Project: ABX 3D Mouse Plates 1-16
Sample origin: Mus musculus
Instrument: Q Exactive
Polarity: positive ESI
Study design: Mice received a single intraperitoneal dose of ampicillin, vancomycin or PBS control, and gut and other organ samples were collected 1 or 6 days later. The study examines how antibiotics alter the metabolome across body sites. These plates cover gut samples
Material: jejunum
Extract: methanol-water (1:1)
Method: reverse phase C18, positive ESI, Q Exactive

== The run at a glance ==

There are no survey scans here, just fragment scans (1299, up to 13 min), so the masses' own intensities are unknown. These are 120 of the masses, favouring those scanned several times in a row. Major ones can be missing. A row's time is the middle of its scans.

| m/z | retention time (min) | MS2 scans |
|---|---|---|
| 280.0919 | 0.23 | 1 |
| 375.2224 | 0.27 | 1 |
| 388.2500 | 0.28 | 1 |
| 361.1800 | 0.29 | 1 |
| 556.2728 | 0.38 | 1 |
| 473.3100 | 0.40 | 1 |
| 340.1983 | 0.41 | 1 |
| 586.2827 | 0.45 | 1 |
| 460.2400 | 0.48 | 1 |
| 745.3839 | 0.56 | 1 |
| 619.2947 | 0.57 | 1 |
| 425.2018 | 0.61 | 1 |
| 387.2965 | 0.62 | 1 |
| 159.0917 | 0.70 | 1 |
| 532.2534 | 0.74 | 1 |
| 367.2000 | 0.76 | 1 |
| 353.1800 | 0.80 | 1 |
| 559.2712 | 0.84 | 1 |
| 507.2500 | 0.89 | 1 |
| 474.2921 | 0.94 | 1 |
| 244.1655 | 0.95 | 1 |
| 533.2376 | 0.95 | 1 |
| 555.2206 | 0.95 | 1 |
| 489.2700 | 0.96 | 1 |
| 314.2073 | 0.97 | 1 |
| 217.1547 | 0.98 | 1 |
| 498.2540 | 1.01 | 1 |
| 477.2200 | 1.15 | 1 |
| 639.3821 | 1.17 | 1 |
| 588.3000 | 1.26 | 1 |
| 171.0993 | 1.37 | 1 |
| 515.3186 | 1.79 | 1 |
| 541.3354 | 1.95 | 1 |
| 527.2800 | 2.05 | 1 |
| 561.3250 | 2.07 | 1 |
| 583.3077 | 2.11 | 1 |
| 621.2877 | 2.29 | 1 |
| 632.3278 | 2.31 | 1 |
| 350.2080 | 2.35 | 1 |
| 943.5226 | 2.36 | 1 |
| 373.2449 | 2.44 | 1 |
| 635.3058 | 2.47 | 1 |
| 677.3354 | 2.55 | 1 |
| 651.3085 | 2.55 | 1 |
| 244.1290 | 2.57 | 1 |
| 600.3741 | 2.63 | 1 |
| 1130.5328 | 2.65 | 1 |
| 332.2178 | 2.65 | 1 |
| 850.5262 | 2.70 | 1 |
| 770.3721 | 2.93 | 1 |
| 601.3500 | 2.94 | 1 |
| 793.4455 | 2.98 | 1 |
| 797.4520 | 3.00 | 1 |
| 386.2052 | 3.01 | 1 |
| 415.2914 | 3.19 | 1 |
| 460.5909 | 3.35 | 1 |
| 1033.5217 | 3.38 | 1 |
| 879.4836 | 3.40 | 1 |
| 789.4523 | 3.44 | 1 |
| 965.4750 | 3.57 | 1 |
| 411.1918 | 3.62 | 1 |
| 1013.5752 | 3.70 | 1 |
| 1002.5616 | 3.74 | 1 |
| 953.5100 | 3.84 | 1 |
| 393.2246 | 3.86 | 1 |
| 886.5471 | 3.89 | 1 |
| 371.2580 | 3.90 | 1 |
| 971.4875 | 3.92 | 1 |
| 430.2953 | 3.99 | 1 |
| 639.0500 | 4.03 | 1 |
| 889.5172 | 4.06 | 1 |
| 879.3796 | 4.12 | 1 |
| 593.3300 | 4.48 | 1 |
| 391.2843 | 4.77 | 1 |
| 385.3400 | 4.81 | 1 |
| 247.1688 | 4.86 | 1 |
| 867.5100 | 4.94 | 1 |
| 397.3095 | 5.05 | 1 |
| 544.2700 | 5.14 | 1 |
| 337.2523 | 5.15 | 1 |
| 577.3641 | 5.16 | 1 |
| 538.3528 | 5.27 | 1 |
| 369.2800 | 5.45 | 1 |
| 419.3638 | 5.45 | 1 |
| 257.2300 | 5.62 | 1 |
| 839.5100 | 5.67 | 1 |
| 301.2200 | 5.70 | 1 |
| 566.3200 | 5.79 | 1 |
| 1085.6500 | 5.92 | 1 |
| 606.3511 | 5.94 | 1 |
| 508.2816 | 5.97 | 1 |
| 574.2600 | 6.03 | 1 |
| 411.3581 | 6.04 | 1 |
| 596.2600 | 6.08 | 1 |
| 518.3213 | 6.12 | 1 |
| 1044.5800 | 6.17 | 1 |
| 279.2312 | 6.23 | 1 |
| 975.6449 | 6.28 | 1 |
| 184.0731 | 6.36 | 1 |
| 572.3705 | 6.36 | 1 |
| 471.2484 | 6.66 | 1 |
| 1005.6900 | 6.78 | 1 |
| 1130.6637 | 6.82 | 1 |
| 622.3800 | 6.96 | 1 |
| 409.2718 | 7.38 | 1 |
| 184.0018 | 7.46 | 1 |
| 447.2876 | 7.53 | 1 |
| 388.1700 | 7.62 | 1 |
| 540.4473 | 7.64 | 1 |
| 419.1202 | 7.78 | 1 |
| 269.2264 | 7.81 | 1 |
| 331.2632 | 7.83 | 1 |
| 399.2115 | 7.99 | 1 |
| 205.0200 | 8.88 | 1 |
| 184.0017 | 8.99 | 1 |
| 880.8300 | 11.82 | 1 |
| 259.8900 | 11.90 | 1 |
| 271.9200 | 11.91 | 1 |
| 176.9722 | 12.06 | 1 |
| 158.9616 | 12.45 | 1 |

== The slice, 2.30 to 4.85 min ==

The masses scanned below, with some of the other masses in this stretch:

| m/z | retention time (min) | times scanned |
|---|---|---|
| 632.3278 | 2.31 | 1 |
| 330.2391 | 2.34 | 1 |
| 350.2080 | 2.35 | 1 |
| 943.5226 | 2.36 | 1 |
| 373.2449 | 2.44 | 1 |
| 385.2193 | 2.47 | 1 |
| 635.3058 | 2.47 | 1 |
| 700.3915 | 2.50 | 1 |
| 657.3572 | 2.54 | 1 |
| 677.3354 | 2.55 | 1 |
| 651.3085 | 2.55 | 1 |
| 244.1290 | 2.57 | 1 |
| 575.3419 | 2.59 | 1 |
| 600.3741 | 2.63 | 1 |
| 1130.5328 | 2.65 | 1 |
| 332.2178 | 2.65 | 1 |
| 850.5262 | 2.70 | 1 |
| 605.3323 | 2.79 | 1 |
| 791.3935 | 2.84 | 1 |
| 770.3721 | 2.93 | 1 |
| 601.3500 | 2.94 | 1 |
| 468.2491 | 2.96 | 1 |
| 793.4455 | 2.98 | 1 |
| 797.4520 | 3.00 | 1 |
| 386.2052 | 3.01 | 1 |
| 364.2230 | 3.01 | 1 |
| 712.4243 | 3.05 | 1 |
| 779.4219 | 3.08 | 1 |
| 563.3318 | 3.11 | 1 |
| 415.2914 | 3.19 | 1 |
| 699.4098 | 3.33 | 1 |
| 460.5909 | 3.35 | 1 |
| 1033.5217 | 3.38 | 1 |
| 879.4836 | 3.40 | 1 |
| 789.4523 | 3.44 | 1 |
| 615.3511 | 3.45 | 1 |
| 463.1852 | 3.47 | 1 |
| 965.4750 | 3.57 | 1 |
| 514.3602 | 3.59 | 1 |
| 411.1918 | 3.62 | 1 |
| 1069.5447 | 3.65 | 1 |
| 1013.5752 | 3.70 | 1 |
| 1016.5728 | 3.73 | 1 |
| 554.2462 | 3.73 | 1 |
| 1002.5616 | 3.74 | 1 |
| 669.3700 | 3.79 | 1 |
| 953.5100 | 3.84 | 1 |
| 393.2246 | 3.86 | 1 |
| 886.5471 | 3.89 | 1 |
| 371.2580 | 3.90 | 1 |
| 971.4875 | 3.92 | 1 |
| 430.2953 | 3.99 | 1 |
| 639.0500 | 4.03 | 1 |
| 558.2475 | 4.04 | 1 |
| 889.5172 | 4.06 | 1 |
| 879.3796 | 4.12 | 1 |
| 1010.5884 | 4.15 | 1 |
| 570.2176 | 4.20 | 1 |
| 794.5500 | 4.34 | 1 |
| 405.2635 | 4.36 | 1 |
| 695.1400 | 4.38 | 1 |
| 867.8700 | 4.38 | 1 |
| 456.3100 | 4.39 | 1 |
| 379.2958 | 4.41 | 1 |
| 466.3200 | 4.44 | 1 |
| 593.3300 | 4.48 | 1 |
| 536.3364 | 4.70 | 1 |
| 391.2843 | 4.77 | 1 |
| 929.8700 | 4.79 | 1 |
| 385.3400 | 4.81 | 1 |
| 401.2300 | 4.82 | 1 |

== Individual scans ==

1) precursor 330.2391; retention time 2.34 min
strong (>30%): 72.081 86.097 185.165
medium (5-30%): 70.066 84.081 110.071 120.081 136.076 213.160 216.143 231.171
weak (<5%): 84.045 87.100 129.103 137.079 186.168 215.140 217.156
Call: Ion C16H32N3O4+, likely [M+H]+ of C16H31N3O4; structure open.
Ranked candidates for C16H31N3O4 [M+H]+: 0.11 Leu-Val-Val, CC(C)CC(N)C(=O)NC(C(=O)NC(C(=O)O)C(C)C)C(C)C; 0.05 Ile-Val-Val, CCC(C)C(N)C(=O)NC(C(=O)NC(C(=O)O)C(C)C)C(C)C; 0.05 Val-Ile-Val, CCC(C)C(NC(=O)C(N)C(C)C)C(=O)NC(C(=O)O)C(C)C; 0.03 Val-Leu-Val, CC(C)CC(NC(=O)C(N)C(C)C)C(=O)NC(C(=O)O)C(C)C; 0.76 something else
Peak assignments: m/z 70.066 C4H8N+; m/z 72.081 C4H10N+; m/z 84.045 C4H6NO+; m/z 84.081 C5H10N+; m/z 86.097 C5H12N+; m/z 110.071 C5H8N3+; m/z 120.081 C8H10N+; m/z 136.076 C8H10NO+; m/z 185.165 C10H21N2O+; m/z 213.160 C11H21N2O2+; m/z 217.156 C10H21N2O3+; m/z 231.171 C11H23N2O3+

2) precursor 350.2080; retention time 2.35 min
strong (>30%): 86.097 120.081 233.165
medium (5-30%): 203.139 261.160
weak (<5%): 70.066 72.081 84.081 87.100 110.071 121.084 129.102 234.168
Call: [M+H]+ of C18H27N3O4; a weak lead is Phe-Ile-Ala, CCC(C)C(NC(=O)C(N)Cc1ccccc1)C(=O)NC(C)C(=O)O or something close to it.
Ranked candidates for C18H27N3O4 [M+H]+: 0.07 Phe-Ile-Ala, CCC(C)C(NC(=O)C(N)Cc1ccccc1)C(=O)NC(C)C(=O)O; 0.06 Leu-Phe-Ala, CC(C)CC(N)C(=O)NC(Cc1ccccc1)C(=O)NC(C)C(=O)O; 0.04 Ile-Phe-Ala, CCC(C)C(N)C(=O)NC(Cc1ccccc1)C(=O)NC(C)C(=O)O; 0.03 Phe-Ala-Ile, CCC(C)C(NC(=O)C(C)NC(=O)C(N)Cc1ccccc1)C(=O)O; 0.80 something else
Peak assignments: m/z 86.097 C5H12N+; m/z 120.081 C8H10N+; m/z 203.139 C9H19N2O3+; m/z 233.165 C14H21N2O+; m/z 261.160 C15H21N2O2+

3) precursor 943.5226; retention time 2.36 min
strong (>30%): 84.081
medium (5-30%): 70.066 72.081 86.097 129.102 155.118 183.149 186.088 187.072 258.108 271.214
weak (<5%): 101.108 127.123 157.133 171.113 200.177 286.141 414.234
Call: Small ions: 155.118 C8H15N2O+, 86.097 C5H12N+, 84.081 C5H10N+, 72.081 C4H10N+, 70.066 C4H8N+. Commonly read as 86.097 (leucine or isoleucine immonium), 84.081 (lysine or pipecolate immonium), though other structures fit.

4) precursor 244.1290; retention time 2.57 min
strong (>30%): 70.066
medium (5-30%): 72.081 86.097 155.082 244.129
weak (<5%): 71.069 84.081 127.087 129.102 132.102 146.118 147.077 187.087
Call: [M+H]+ of C10H17N3O4; a weak lead is Pro-Gly-Ala, CC(NC(=O)CNC(=O)C1CCCN1)C(=O)O or something close to it.
Ranked candidates for C10H17N3O4 [M+H]+: 0.28 Pro-Gly-Ala, CC(NC(=O)CNC(=O)C1CCCN1)C(=O)O; 0.72 something else
Peak assignments: m/z 70.066 C4H8N+; m/z 72.081 C4H10N+; m/z 86.097 C5H12N+; m/z 127.087 C6H11N2O+; m/z 155.082 C7H11N2O2+; m/z 244.129 C10H18N3O4+ (precursor)

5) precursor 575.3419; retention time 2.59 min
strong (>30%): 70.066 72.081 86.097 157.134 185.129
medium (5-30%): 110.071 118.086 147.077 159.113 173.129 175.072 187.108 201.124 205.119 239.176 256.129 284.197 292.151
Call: Ion C25H47N6O9+, likely [M+H]+ of C25H46N6O9; structure open.
Ranked candidates for C25H46N6O9 [M+H]+: 0.15 CC(C)CC(NC(=O)C(C)N)C(=O)NC(C(=O)NC(CO)C(=O)NC(CO)C(=O)NC(C(=O)O)C(C)C)C(C)C (in silico); 0.85 something else
Peak assignments: m/z 70.066 C4H8N+; m/z 72.081 C4H10N+; m/z 86.097 C5H12N+; m/z 110.071 C5H8N3+; m/z 118.086 C5H12NO2+; m/z 147.077 C5H11N2O3+; m/z 157.134 C8H17N2O+; m/z 159.113 C7H15N2O2+; m/z 173.129 C8H17N2O2+; m/z 175.072 C6H11N2O4+; m/z 185.129 C9H17N2O2+; m/z 187.108 C8H15N2O3+; m/z 201.124 C9H17N2O3+; m/z 205.119 C8H17N2O4+; m/z 239.176 C13H23N2O2+; m/z 256.129 C11H18N3O4+; m/z 284.197 C14H26N3O3+; m/z 292.151 C11H22N3O6+

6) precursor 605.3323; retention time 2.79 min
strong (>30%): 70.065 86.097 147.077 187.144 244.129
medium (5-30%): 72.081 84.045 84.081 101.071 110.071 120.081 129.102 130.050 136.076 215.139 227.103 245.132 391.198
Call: Ion C29H45N6O8+, likely [M+H]+ of C29H44N6O8; structure open.
Peak assignments: m/z 70.065 C4H8N+; m/z 72.081 C4H10N+; m/z 84.045 C4H6NO+; m/z 84.081 C5H10N+; m/z 86.097 C5H12N+; m/z 101.071 C4H9N2O+; m/z 110.071 C5H8N3+; m/z 120.081 C8H10N+; m/z 130.050 C5H8NO3+; m/z 136.076 C8H10NO+; m/z 147.077 C5H11N2O3+; m/z 187.144 C9H19N2O2+; m/z 215.139 C10H19N2O3+; m/z 227.103 C10H15N2O4+; m/z 244.129 C10H18N3O4+; m/z 391.198 C19H27N4O5+

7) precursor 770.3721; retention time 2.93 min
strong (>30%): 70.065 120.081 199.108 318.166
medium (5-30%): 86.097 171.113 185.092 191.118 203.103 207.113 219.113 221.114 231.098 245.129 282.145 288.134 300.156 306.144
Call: Ion C37H52N7O11+, likely [M+H]+ of C37H51N7O11; structure open. Likely class: Carboxylic acids and derivatives.
Ranked candidates for C37H51N7O11 [M+H]+: 0.19 CC(NC(=O)C(N)Cc1ccccc1)C(=O)NC(CO)C(=O)NC(Cc1ccccc1)C(=O)N1CCCC1C(=O)NC(C(=O)NC(C(=O)O)C(C)O)C(C)O (in silico); 0.81 something else
Peak assignments: m/z 70.065 C4H8N+; m/z 86.097 C5H12N+; m/z 120.081 C8H10N+; m/z 171.113 C8H15N2O2+; m/z 185.092 C8H13N2O3+; m/z 191.118 C11H15N2O+; m/z 199.108 C9H15N2O3+; m/z 207.113 C11H15N2O2+; m/z 219.113 C12H15N2O2+; m/z 221.114 C8H17N2O5+; m/z 231.098 C9H15N2O5+; m/z 245.129 C14H17N2O2+; m/z 282.145 C13H20N3O4+; m/z 288.134 C15H18N3O3+; m/z 306.144 C15H20N3O4+; m/z 318.166 C13H24N3O6+

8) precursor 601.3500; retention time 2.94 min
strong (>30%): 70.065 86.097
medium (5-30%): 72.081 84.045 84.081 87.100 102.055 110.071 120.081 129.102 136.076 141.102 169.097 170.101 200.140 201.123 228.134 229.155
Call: Tentative composition C27H47N6O9+. What was isolated is the M+2 isotope of that ion.

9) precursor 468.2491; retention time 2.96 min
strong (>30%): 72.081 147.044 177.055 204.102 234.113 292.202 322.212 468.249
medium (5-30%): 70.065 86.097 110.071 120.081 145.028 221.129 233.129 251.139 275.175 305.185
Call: [M+H]+ of C26H33N3O5; a weak lead is COc1cc(C=CC(=O)NCCCCN(CCCN)C(=O)C=Cc2ccc(O)cc2)ccc1O or something close to it. Likely class: Cinnamic acids and derivatives.
Ranked candidates for C26H33N3O5 [M+H]+: 0.12 COc1cc(C=CC(=O)NCCCCN(CCCN)C(=O)C=Cc2ccc(O)cc2)ccc1O; 0.11 COc1cc(C=CC(=O)NCCCCNCCCNC(=O)C=Cc2ccc(O)cc2)ccc1O; 0.10 COc1cc(C=CC(=O)N(CCCCN)CCCNC(=O)C=Cc2ccc(O)cc2)ccc1O; 0.05 COc1cc(C=CC(=O)NCCCNCCCCNC(=O)C=Cc2ccc(O)cc2)ccc1O; 0.62 something else
Peak assignments: m/z 70.065 C4H8N+; m/z 72.081 C4H10N+; m/z 86.097 C5H12N+; m/z 110.071 C5H8N3+; m/z 120.081 C8H10N+; m/z 145.028 C9H5O2+; m/z 147.044 C9H7O2+; m/z 177.055 C10H9O3+; m/z 204.102 C12H14NO2+; m/z 221.129 C12H17N2O2+; m/z 233.129 C13H17N2O2+; m/z 234.113 C13H16NO3+; m/z 251.139 C13H19N2O3+; m/z 275.175 C16H23N2O2+; m/z 292.202 C16H26N3O2+; m/z 305.185 C17H25N2O3+; m/z 322.212 C17H28N3O3+; m/z 468.249 C26H34N3O5+ (precursor)

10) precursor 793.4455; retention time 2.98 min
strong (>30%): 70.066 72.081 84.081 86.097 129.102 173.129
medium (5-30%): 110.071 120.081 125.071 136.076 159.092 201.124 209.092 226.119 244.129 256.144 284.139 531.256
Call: Ion C37H61N8O11+, likely [M+H]+ of C37H60N8O11; structure open. This scan alone may not settle the call.
Peak assignments: m/z 70.066 C4H8N+; m/z 72.081 C4H10N+; m/z 84.081 C5H10N+; m/z 86.097 C5H12N+; m/z 110.071 C5H8N3+; m/z 120.081 C8H10N+; m/z 125.071 C6H9N2O+; m/z 136.076 C8H10NO+; m/z 159.092 C10H11N2+; m/z 173.129 C8H17N2O2+; m/z 201.124 C9H17N2O3+; m/z 209.092 C10H13N2O3+; m/z 226.119 C10H16N3O3+; m/z 244.129 C10H18N3O4+; m/z 256.144 C15H18N3O+; m/z 284.139 C16H18N3O2+

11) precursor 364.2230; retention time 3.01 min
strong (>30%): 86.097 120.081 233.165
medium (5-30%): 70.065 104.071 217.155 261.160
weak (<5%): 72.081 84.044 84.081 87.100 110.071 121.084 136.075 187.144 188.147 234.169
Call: Ion C19H30N3O4+, likely [M+H]+ of C19H29N3O4; structure open.
Peak assignments: m/z 70.065 C4H8N+; m/z 72.081 C4H10N+; m/z 86.097 C5H12N+; m/z 104.071 C4H10NO2+; m/z 120.081 C8H10N+; m/z 217.155 C10H21N2O3+; m/z 233.165 C14H21N2O+; m/z 261.160 C15H21N2O2+

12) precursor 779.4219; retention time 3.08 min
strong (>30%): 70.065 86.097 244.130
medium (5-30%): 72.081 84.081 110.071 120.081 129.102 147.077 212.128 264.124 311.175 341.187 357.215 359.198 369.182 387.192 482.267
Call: Small ions: 147.077 C5H11N2O3+, 120.081 C8H10N+, 110.071 C5H8N3+, 86.097 C5H12N+, 84.081 C5H10N+, 72.081 C4H10N+, 70.065 C4H8N+. Commonly read as 86.097 (leucine or isoleucine immonium), 70.065 (proline immonium), though other structures fit.

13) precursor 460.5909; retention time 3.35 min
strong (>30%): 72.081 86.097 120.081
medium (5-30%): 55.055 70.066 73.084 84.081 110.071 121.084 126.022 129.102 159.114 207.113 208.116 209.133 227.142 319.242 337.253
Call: Small ions: 120.081 C8H10N+, 110.071 C5H8N3+, 86.097 C5H12N+, 84.081 C5H10N+, 72.081 C4H10N+, 70.066 C4H8N+, 55.055 C4H7+. Commonly read as 120.081 (phenylalanine immonium), 86.097 (leucine or isoleucine immonium), 84.081 (lysine or pipecolate immonium), though other structures fit.

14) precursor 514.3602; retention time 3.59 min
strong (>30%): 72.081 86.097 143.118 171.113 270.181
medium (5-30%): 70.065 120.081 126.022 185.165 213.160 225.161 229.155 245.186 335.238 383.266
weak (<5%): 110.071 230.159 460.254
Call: Ion C25H48N5O6+, likely [M+H]+ of C25H47N5O6; structure open.
Peak assignments: m/z 70.065 C4H8N+; m/z 72.081 C4H10N+; m/z 86.097 C5H12N+; m/z 110.071 C5H8N3+; m/z 120.081 C8H10N+; m/z 143.118 C7H15N2O+; m/z 171.113 C8H15N2O2+; m/z 185.165 C10H21N2O+; m/z 213.160 C11H21N2O2+; m/z 225.161 C12H21N2O2+; m/z 229.155 C11H21N2O3+; m/z 245.186 C12H25N2O3+; m/z 270.181 C13H24N3O3+; m/z 383.266 C19H35N4O4+

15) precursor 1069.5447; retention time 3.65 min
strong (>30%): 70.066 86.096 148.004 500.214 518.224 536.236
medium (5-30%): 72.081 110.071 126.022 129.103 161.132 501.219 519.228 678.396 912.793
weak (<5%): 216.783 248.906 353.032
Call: Composition C52H90KN2O14S2+; not identified further. This ion alone may not settle the call.
Peak assignments: m/z 70.066 C4H8N+; m/z 72.081 C4H10N+; m/z 86.096 C5H12N+; m/z 126.022 C2H8NO3S+; m/z 148.004 C5H5KN2O+•; m/z 161.132 C12H17+

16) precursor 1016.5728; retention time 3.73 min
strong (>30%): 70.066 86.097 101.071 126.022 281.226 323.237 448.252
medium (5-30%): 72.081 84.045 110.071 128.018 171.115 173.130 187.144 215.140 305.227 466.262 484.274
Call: Small ions: 110.071 C5H8N3+, 101.071 C4H9N2O+, 86.097 C5H12N+, 84.045 C4H6NO+, 72.081 C4H10N+, 70.066 C4H8N+. Commonly read as 86.097 (leucine or isoleucine immonium), 70.066 (proline immonium), though other structures fit.

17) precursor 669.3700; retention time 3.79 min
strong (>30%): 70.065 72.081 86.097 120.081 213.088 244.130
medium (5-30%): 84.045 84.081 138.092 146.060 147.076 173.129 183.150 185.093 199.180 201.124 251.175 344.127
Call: Small ions: 173.129 C8H17N2O2+, 147.076 C5H11N2O3+, 138.092 C8H12NO+, 120.081 C8H10N+, 86.097 C5H12N+, 84.081 C5H10N+, 84.045 C4H6NO+, 72.081 C4H10N+, 70.065 C4H8N+. Commonly read as 120.081 (phenylalanine immonium), 86.097 (leucine or isoleucine immonium), 70.065 (proline immonium), though other structures fit. Ranked ion formulas (unconfirmed): C32H53N4O11+ 0.09.

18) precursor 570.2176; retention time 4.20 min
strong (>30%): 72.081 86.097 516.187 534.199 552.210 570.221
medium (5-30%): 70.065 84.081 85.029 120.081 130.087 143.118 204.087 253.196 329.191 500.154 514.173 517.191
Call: Level 4: C26H36NO13+.
Peak assignments: m/z 70.065 C4H8N+; m/z 72.081 C4H10N+; m/z 84.081 C5H10N+; m/z 85.029 C4H5O2+; m/z 86.097 C5H12N+; m/z 120.081 C8H10N+; m/z 130.087 C6H12NO2+; m/z 204.087 C8H14NO5+; m/z 253.196 C19H25+; m/z 329.191 C24H25O+; m/z 500.154 C25H26NO10+; m/z 516.187 C26H30NO10+; m/z 534.199 C26H32NO11+; m/z 552.210 C26H34NO12+; m/z 570.221 C26H36NO13+ (precursor)

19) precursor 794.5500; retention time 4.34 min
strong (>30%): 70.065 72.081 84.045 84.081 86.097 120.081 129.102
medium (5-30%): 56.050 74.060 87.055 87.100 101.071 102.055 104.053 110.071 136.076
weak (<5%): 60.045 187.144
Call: Small ions: 136.076 C8H10NO+, 120.081 C8H10N+, 110.071 C5H8N3+, 102.055 C4H8NO2+, 101.071 C4H9N2O+, 87.055 C3H7N2O+, 86.097 C5H12N+, 84.081 C5H10N+, 84.045 C4H6NO+, 74.060 C3H8NO+, 72.081 C4H10N+, 70.065 C4H8N+, 56.050 C3H6N+. Commonly read as 136.076 (tyrosine immonium), 120.081 (phenylalanine immonium), 110.071 (histidine immonium), though other structures fit.

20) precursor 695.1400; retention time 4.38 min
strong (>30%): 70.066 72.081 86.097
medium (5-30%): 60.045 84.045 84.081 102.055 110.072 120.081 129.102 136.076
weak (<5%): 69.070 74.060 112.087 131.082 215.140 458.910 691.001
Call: Small ions: 136.076 C8H10NO+, 120.081 C8H10N+, 110.072 C5H8N3+, 102.055 C4H8NO2+, 86.097 C5H12N+, 84.081 C5H10N+, 84.045 C4H6NO+, 72.081 C4H10N+, 70.066 C4H8N+, 60.045 C2H6NO+. Commonly read as 136.076 (tyrosine immonium), 120.081 (phenylalanine immonium), 110.072 (histidine immonium), though other structures fit.

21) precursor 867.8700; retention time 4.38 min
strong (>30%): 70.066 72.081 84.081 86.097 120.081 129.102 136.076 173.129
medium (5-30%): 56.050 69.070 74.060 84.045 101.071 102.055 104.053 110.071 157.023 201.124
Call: Small ions: 173.129 C8H17N2O2+, 136.076 C8H10NO+, 120.081 C8H10N+, 110.071 C5H8N3+, 102.055 C4H8NO2+, 101.071 C4H9N2O+, 86.097 C5H12N+, 84.081 C5H10N+, 84.045 C4H6NO+, 74.060 C3H8NO+, 72.081 C4H10N+, 70.066 C4H8N+, 69.070 C5H9+, 56.050 C3H6N+. Commonly read as 136.076 (tyrosine immonium), 120.081 (phenylalanine immonium), 110.071 (histidine immonium), though other structures fit.

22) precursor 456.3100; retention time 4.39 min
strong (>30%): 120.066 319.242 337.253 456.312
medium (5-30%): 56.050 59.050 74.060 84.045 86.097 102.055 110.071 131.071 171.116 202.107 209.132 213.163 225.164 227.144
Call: Ion C28H42NO4+, likely [M+H-2H2O]+ of C28H45NO6; structure open. Likely class: Steroids and steroid derivatives.
Peak assignments: m/z 56.050 C3H6N+; m/z 59.050 C3H7O+; m/z 74.060 C3H8NO+; m/z 84.045 C4H6NO+; m/z 86.097 C5H12N+; m/z 102.055 C4H8NO2+; m/z 120.066 C4H10NO3+; m/z 131.071 C6H11O3+; m/z 202.107 C9H16NO4+; m/z 209.132 C16H17+; m/z 213.163 C16H21+; m/z 225.164 C17H21+; m/z 227.144 C16H19O+; m/z 319.242 C24H31+; m/z 337.253 C24H33O+; m/z 456.312 C28H42NO4+ (precursor)

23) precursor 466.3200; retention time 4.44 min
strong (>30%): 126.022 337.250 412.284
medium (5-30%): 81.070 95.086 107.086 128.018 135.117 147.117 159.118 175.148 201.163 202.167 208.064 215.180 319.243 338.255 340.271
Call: Small ions: 159.118 C12H15+, 147.117 C11H15+, 135.117 C10H15+, 107.086 C8H11+, 95.086 C7H11+, 81.070 C6H9+.

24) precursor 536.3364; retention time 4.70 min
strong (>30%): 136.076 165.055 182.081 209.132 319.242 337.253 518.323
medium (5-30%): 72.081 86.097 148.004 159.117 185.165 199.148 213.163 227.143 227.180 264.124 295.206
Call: Composition C33H46NO5+; not identified further.
Peak assignments: m/z 72.081 C4H10N+; m/z 86.097 C5H12N+; m/z 136.076 C8H10NO+; m/z 159.117 C12H15+; m/z 165.055 C9H9O3+; m/z 182.081 C9H12NO3+; m/z 199.148 C15H19+; m/z 209.132 C16H17+; m/z 227.143 C16H19O+; m/z 227.180 C17H23+; m/z 264.124 C14H18NO4+; m/z 295.206 C21H27O+; m/z 319.242 C24H31+; m/z 337.253 C24H33O+

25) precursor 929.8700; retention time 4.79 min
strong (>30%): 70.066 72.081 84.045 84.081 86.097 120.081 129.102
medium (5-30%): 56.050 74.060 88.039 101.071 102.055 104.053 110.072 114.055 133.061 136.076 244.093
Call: Small ions: 136.076 C8H10NO+, 120.081 C8H10N+, 114.055 C5H8NO2+, 102.055 C4H8NO2+, 101.071 C4H9N2O+, 88.039 C3H6NO2+, 86.097 C5H12N+, 84.081 C5H10N+, 84.045 C4H6NO+, 74.060 C3H8NO+, 72.081 C4H10N+, 70.066 C4H8N+, 56.050 C3H6N+. Commonly read as 120.081 (phenylalanine immonium), 84.081 (lysine or pipecolate immonium), 84.045 (glutamate or glutamine fragment), though other structures fit.

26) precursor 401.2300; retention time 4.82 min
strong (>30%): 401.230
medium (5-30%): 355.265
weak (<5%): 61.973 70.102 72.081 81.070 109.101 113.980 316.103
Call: Small ions: 109.101 C8H13+, 81.070 C6H9+, 72.081 C4H10N+.

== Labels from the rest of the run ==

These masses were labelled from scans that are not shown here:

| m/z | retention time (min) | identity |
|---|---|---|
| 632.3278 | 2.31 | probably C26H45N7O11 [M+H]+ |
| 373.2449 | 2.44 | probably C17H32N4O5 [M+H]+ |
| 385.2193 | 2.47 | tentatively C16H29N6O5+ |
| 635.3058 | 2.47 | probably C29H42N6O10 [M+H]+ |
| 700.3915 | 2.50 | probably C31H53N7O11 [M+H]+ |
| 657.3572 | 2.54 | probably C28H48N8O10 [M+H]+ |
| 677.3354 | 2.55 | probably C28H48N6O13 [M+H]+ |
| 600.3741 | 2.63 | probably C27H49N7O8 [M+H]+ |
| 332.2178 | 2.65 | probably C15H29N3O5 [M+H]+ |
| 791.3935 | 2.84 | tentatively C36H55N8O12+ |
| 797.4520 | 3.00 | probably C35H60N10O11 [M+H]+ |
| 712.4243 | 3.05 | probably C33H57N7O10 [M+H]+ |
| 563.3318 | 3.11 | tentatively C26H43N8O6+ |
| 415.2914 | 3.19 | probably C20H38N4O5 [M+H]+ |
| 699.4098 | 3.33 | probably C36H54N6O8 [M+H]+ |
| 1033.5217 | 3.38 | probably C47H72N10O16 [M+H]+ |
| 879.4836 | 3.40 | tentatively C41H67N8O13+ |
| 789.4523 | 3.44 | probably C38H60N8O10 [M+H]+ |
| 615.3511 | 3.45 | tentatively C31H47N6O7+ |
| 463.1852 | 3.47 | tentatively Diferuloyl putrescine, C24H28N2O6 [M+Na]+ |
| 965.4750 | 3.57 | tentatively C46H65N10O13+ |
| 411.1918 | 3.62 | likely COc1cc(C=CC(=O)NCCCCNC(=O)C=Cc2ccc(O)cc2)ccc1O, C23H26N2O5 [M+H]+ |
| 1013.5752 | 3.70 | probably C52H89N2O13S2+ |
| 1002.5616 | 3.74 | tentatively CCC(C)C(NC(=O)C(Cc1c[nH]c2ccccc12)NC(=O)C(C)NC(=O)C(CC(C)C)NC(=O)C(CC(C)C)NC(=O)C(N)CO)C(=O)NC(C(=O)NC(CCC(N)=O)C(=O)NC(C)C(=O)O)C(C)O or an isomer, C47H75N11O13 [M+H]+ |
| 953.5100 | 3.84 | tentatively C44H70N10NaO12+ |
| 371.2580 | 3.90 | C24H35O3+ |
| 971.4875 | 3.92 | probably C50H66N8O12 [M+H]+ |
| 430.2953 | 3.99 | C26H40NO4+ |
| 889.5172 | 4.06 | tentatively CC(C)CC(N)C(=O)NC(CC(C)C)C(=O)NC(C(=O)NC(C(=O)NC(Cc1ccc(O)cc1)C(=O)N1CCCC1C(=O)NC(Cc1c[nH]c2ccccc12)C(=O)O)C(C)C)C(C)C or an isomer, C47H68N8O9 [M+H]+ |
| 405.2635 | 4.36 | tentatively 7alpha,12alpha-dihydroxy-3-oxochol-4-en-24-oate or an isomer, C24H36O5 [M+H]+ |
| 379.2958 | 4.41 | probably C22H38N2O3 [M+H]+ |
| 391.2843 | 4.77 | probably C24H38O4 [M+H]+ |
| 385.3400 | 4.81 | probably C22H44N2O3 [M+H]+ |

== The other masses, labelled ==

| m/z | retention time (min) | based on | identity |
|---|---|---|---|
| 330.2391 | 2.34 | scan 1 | probably C16H31N3O4 [M+H]+ |
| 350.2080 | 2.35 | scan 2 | tentatively Phe-Ile-Ala or an isomer, C18H27N3O4 [M+H]+ |
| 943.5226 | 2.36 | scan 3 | not assigned |
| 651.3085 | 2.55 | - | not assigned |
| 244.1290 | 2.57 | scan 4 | tentatively Pro-Gly-Ala or an isomer, C10H17N3O4 [M+H]+ |
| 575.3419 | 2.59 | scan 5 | probably C25H46N6O9 [M+H]+ |
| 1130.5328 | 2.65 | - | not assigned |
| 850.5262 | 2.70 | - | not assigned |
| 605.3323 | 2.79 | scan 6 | probably C29H44N6O8 [M+H]+ |
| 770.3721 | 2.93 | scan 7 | probably C37H51N7O11 [M+H]+ |
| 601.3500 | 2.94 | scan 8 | perhaps an isotope peak of C27H47N6O9+ |
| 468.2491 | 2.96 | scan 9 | tentatively COc1cc(C=CC(=O)NCCCCN(CCCN)C(=O)C=Cc2ccc(O)cc2)ccc1O or an isomer, C26H33N3O5 [M+H]+ |
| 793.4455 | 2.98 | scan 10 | probably C37H60N8O11 [M+H]+ |
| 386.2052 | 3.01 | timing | probably [M+Na]+ of the molecule that gives 364.2230 (C19H29N3O4) |
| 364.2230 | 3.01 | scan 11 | probably C19H29N3O4 [M+H]+ |
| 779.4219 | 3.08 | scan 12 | not assigned |
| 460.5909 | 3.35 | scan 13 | not assigned |
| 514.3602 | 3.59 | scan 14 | probably C25H47N5O6 [M+H]+ |
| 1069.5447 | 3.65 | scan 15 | probably C52H90KN2O14S2+ |
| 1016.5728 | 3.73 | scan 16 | not assigned |
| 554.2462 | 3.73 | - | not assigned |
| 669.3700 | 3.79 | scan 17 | not assigned |
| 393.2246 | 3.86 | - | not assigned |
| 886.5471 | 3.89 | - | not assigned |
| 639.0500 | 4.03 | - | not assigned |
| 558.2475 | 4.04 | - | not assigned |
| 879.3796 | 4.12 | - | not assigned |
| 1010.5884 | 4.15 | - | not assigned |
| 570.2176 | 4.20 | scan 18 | C26H36NO13+ |
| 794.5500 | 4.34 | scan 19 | not assigned |
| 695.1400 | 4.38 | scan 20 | not assigned |
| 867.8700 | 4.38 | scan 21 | not assigned |
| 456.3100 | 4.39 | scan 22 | probably C28H45NO6 [M+H-2H2O]+ |
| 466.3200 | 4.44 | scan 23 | not assigned |
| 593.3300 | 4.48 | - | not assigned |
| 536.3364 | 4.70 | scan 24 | C33H46NO5+ |
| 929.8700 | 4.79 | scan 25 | not assigned |
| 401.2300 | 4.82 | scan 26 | not assigned |

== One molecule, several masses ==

- At 3.01 min, 2 masses probably come from one molecule, C19H29N3O4: 364.2230 [M+H]+ and 386.2052 [M+Na]+.